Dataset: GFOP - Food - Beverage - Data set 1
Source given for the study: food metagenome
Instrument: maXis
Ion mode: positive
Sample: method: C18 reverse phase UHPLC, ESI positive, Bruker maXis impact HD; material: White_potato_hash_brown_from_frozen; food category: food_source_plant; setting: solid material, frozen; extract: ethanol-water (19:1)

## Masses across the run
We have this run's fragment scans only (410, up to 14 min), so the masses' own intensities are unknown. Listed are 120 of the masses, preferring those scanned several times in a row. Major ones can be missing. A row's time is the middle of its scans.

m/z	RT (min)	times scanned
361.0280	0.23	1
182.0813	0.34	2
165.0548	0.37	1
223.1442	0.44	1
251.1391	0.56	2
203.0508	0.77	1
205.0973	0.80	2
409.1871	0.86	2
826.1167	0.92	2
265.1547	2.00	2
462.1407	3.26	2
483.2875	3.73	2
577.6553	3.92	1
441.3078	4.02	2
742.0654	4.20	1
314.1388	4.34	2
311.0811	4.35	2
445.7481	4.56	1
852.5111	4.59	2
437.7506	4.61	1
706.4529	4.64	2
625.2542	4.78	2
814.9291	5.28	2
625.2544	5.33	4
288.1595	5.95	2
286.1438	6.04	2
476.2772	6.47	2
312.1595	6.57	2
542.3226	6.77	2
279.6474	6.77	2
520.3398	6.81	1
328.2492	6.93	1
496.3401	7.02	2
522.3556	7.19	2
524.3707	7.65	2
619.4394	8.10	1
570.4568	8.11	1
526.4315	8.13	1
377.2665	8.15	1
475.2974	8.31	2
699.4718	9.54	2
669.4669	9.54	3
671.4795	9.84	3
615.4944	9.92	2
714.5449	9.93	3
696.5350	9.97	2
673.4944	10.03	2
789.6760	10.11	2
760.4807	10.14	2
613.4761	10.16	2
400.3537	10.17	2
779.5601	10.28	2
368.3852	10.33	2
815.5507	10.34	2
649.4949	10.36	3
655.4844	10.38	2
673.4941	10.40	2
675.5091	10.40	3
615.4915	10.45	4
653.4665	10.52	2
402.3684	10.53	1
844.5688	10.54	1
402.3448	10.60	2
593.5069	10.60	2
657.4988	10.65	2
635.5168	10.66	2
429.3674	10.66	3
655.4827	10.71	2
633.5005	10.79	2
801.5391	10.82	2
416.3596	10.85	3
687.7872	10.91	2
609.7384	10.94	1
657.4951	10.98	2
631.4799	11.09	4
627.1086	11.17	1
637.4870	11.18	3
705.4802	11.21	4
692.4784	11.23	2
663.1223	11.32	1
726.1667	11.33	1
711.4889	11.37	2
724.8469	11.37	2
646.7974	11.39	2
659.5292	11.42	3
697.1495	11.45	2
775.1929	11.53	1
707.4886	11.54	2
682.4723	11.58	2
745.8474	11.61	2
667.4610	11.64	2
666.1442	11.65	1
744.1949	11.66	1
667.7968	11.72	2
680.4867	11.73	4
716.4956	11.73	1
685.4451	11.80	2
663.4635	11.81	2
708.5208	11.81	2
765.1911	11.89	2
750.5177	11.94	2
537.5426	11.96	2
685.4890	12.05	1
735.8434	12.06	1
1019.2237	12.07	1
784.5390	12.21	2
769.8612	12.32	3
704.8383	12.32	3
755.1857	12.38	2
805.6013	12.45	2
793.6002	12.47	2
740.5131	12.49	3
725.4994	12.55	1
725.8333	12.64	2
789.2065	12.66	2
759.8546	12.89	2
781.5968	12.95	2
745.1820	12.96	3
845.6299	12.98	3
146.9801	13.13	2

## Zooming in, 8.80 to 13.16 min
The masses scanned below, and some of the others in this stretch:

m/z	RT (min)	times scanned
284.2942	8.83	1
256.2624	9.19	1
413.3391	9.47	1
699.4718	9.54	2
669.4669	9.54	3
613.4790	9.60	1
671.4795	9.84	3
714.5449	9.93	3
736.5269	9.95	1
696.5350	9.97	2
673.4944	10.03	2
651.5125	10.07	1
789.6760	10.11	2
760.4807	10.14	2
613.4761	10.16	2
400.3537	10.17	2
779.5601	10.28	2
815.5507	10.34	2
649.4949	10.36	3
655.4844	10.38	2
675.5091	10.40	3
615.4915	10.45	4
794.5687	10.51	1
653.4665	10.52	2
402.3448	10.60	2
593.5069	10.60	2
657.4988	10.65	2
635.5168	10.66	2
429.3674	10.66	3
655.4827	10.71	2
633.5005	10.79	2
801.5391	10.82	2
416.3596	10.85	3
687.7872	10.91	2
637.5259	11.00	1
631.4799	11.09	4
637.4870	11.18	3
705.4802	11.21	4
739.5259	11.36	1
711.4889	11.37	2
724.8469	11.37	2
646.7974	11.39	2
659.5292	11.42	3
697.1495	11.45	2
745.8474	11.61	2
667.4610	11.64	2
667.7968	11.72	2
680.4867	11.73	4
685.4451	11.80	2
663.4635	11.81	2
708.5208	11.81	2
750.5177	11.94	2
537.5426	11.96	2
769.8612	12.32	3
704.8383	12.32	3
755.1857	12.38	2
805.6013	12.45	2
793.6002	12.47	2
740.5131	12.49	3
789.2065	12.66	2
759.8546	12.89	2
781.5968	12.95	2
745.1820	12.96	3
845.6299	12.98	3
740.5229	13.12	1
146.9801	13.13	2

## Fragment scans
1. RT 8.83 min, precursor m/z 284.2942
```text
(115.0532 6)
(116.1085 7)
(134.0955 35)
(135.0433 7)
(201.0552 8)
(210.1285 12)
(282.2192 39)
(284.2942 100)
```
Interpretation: Best ion formula, uncertain: C18H38NO+.

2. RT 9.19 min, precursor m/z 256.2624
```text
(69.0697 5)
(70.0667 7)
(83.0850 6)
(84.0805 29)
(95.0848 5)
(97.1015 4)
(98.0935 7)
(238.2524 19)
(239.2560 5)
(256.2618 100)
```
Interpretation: C16H34NO+; most likely C16H33NO as [M+H]+. No structure assigned.
Peaks: 69.0697: C5H9+ | 83.0850: C6H11+ | 84.0805: C5H10N+ | 95.0848: C7H11+ | 97.1015: C7H13+ | 238.2524: C16H32N+ loss of H2O | 256.2618: precursor

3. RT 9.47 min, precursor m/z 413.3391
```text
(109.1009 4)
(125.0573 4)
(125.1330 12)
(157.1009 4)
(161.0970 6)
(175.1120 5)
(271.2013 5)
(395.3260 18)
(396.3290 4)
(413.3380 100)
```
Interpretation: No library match. Formula: undetermined. Small ions: 157.1009 C12H13+, 109.1009 C8H13+.

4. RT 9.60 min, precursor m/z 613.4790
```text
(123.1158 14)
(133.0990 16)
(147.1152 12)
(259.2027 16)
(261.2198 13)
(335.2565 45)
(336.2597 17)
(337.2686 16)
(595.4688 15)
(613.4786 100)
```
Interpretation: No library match. Formula: undetermined. Mass differences fit H2O to 595.4688.

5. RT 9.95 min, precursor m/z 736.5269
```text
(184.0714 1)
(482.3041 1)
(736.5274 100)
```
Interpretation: Best ion formula, uncertain: C42H75NO7P+. This scan alone may not settle the call.
Peaks: 482.3041: C26H45NO5P+ | 736.5274: precursor

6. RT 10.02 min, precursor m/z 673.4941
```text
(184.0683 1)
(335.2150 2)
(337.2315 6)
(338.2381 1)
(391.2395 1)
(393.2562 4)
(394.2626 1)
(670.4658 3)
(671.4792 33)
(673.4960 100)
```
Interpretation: Best ion formula, uncertain: C39H68NaO7+. What was isolated is the M+2 isotope of that ion.

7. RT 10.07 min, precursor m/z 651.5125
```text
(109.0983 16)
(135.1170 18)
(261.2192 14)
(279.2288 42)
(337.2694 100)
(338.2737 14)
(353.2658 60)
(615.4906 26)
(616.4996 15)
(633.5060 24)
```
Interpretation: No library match. Formula: undetermined. Mass differences fit 2 H2O to 615.4906. Small ions: 135.1170 C10H15+.

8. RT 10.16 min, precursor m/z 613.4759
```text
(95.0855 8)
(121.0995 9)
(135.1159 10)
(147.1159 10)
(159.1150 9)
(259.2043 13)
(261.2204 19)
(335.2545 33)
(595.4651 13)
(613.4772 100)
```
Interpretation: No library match. Formula: undetermined. Mass differences fit H2O to 595.4651. Small ions: 95.0855 C7H11+.

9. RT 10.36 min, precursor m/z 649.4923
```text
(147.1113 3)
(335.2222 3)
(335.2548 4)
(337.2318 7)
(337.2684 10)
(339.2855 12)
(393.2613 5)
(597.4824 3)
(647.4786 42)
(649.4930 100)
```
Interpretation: Best ion formula, uncertain: C37H68NaO7+. What was isolated is the M+2 isotope of that ion.

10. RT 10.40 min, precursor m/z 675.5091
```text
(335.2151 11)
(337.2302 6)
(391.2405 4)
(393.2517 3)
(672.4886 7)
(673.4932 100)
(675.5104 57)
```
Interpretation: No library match. Candidate ion formulas, none certain: C35H71N4O6S+, score 0.18.

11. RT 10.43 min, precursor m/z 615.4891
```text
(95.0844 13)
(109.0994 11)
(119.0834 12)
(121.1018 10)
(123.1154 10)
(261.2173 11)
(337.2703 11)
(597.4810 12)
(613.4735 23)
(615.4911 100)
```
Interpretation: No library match. Formula: undetermined.

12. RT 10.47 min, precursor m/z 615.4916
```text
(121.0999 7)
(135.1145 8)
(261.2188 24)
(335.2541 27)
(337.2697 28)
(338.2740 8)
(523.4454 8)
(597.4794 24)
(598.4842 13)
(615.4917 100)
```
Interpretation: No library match. Formula: undetermined. Mass differences fit H2O to 597.4794.

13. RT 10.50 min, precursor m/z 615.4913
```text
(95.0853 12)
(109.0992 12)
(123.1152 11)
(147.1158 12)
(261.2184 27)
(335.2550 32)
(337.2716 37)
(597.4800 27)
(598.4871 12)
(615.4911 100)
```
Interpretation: Best ion formula, uncertain: C39H65O5+. What was isolated is the M+2 isotope of that ion.

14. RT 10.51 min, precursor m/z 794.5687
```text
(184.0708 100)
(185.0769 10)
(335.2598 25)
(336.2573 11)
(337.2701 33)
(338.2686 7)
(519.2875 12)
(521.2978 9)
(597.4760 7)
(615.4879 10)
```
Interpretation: Ion formula C45H81NO8P+; adduct and structure open. This scan alone may not settle the call.

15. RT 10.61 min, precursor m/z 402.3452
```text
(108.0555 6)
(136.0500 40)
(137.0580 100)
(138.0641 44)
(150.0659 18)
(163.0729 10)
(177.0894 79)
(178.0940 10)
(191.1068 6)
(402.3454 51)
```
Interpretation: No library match. Formula: undetermined. Small ions: 136.0500 C6H6N3O+, 108.0555 C5H6N3+.

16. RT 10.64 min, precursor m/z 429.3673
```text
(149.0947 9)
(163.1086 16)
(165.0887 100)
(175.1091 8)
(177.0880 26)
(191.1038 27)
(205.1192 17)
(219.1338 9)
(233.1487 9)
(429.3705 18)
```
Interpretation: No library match. Formula: undetermined.

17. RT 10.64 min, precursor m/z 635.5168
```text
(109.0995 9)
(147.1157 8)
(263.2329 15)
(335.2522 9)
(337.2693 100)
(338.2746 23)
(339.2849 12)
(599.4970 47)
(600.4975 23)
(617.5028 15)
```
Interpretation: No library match. Formula: undetermined.

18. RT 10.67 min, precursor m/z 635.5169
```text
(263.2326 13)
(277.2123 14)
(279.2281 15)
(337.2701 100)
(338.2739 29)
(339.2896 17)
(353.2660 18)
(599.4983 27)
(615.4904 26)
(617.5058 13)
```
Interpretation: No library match. Formula: undetermined. Mass differences fit H2O to 617.5058.

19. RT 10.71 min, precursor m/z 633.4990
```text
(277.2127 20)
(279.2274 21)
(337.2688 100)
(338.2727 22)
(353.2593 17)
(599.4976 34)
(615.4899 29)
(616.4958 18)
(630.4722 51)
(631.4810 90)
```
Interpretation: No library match. Formula: undetermined.

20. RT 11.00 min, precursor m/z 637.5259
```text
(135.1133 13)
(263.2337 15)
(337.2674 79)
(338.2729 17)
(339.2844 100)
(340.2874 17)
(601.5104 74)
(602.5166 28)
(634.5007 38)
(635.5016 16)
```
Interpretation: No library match. Formula: undetermined.

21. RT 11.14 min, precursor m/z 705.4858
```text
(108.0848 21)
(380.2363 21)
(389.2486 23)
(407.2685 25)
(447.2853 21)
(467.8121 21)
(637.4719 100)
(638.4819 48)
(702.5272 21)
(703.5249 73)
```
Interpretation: Best ion formula, uncertain: C41H70O7P+. This ion alone may not settle the call.

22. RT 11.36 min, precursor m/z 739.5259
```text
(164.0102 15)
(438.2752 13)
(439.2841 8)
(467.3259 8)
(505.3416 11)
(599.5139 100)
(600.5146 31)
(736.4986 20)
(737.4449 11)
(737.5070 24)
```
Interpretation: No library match. Candidate ion formulas, none certain: C44H71N2O7+, score 0.21.

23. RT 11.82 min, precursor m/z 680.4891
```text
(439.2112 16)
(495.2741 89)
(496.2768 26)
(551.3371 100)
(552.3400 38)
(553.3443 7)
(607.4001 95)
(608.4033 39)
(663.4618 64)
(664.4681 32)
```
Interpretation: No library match. Candidate ion formulas, none certain: C42H66NO6+, score 0.80. If right, neutral C42H62O6, [M+NH4]+. Under C42H66NO6+: assigned ions: 663.4618 C42H63O6+, 607.4001 C38H55O6+, 551.3371 C34H47O6+, 495.2741 C30H39O6+, 439.2112 C26H31O6+. Mass differences fit NH3 to 663.4618.

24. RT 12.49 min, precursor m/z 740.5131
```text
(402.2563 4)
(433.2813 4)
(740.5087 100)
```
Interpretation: Best ion formula, uncertain: C41H73NO8P+. What was isolated is the M+2 isotope of that ion.

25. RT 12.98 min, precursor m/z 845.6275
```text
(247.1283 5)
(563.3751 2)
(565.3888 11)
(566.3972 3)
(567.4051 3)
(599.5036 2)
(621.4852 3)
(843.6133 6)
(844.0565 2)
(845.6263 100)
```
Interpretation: C52H86NaO7+; most likely C52H86O7 as [M+Na]+. No structure assigned.
Peaks: 565.3888: C36H53O5+ | 566.3972: C36H54O5+• | 567.4051: C36H55O5+ | 599.5036: C39H67O4+ | 621.4852: C39H66NaO4+ | 845.6263: precursor

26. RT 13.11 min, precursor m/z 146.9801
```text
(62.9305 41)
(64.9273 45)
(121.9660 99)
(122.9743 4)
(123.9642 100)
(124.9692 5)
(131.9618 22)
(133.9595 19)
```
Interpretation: Reads as inorganic or metal-containing ion.

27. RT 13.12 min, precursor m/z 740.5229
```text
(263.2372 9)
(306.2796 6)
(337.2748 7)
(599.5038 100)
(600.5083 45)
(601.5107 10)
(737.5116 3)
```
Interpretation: [M+H]+ of PE 36:4, C41H74NO8P (rule-based lipid annotation). Sum composition; the individual chains are not resolved.
Peaks: 263.2372: C18H31O+ | 306.2796: C20H36NO+ | 599.5038: C39H67O4+

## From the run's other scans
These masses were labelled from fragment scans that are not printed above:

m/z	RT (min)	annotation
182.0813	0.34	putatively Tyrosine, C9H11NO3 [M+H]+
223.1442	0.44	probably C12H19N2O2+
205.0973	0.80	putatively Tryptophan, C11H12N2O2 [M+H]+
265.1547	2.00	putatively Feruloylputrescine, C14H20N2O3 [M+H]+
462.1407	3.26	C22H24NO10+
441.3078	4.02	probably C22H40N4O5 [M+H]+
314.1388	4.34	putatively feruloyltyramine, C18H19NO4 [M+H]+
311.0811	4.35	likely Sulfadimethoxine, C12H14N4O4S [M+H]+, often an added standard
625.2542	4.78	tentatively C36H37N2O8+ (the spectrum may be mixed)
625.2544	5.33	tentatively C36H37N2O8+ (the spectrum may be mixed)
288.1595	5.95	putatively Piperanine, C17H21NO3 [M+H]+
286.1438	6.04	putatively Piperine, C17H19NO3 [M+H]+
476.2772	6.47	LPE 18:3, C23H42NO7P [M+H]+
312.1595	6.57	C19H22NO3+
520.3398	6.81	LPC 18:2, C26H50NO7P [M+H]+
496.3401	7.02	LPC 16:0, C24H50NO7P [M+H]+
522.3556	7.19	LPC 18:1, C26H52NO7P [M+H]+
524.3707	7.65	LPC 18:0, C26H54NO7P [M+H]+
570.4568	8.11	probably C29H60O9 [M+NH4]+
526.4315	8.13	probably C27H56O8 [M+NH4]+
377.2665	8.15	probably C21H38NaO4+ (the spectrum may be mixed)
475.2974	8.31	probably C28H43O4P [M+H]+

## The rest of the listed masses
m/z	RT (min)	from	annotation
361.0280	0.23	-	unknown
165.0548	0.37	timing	probably [M+H-NH3]+ of the molecule that gives 182.0813 (putatively Tyrosine)
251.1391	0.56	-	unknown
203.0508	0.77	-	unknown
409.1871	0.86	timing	probably [2M+H]+ of the molecule that gives 205.0973 (putatively Tryptophan)
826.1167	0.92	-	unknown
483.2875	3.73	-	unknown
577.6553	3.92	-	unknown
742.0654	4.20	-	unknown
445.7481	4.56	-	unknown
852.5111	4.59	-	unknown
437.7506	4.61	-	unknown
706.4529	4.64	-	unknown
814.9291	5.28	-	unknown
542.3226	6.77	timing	probably [M+Na]+ of the molecule that gives 520.3398 (LPC 18:2)
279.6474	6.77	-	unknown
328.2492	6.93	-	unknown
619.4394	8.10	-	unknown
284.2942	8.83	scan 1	tentatively C18H38NO+
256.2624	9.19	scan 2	probably C16H33NO [M+H]+
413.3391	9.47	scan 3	unknown
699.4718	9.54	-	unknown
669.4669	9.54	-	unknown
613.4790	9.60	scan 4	unknown
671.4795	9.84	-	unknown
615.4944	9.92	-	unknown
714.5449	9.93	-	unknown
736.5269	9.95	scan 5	tentatively C42H75NO7P+
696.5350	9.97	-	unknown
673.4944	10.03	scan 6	perhaps an isotope peak of C39H68NaO7+
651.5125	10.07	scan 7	unknown
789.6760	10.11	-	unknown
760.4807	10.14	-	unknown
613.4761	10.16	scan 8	unknown
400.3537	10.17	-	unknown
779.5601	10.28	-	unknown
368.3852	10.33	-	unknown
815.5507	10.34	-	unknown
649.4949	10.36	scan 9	perhaps an isotope peak of C37H68NaO7+
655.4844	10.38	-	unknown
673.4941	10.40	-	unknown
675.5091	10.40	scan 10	unknown
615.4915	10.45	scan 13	perhaps an isotope peak of C39H65O5+
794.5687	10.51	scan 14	probably C45H81NO8P+
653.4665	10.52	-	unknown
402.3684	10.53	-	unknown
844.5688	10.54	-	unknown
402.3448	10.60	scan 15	unknown
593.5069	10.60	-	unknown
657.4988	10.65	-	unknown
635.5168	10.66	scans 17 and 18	unknown
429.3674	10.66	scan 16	unknown
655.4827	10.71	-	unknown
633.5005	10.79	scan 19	unknown
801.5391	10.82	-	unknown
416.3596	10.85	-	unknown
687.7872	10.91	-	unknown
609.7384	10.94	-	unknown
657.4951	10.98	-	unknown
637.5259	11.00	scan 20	unknown
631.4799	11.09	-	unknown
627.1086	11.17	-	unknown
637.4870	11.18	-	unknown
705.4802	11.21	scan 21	tentatively C41H70O7P+
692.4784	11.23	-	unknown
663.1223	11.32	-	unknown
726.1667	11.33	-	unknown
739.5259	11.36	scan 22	unknown
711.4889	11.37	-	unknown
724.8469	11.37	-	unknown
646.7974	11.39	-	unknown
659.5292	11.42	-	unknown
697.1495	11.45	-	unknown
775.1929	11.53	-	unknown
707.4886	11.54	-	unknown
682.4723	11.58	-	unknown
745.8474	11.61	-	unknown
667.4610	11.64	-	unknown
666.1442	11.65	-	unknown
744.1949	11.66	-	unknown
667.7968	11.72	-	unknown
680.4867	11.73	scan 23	unknown
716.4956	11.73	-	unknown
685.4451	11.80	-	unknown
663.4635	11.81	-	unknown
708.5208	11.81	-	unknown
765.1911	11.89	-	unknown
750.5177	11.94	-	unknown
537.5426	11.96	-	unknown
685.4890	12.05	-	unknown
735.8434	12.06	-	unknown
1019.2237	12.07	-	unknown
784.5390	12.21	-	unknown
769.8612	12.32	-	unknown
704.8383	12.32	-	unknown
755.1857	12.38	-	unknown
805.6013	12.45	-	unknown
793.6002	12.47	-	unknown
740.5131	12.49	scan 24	perhaps an isotope peak of C41H73NO8P+
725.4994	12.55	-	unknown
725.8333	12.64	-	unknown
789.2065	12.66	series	likely an ethoxylated polymer, in a series 44.026 Da apart in neutral mass
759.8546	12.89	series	likely an ethoxylated polymer, in a series 44.026 Da apart in neutral mass
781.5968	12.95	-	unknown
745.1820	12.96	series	likely an ethoxylated polymer, in a series 44.026 Da apart in neutral mass
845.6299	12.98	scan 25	probably C52H86O7 [M+Na]+
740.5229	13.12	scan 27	PE 36:4, C41H74NO8P [M+H]+
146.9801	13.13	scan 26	probably an inorganic or metal-containing ion

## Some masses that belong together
- At 0.34 min, 2 masses probably come from one molecule, putatively Tyrosine (C9H11NO3): 182.0813 [M+H]+ and 165.0548 [M+H-NH3]+.
- At 0.80 min, 2 masses probably come from one molecule, putatively Tryptophan (C11H12N2O2): 205.0973 [M+H]+ and 409.1871 [2M+H]+.
- At 6.81 min, 2 masses probably come from one molecule, LPC 18:2 (C26H50NO7P): 520.3398 [M+H]+ and 542.3226 [M+Na]+.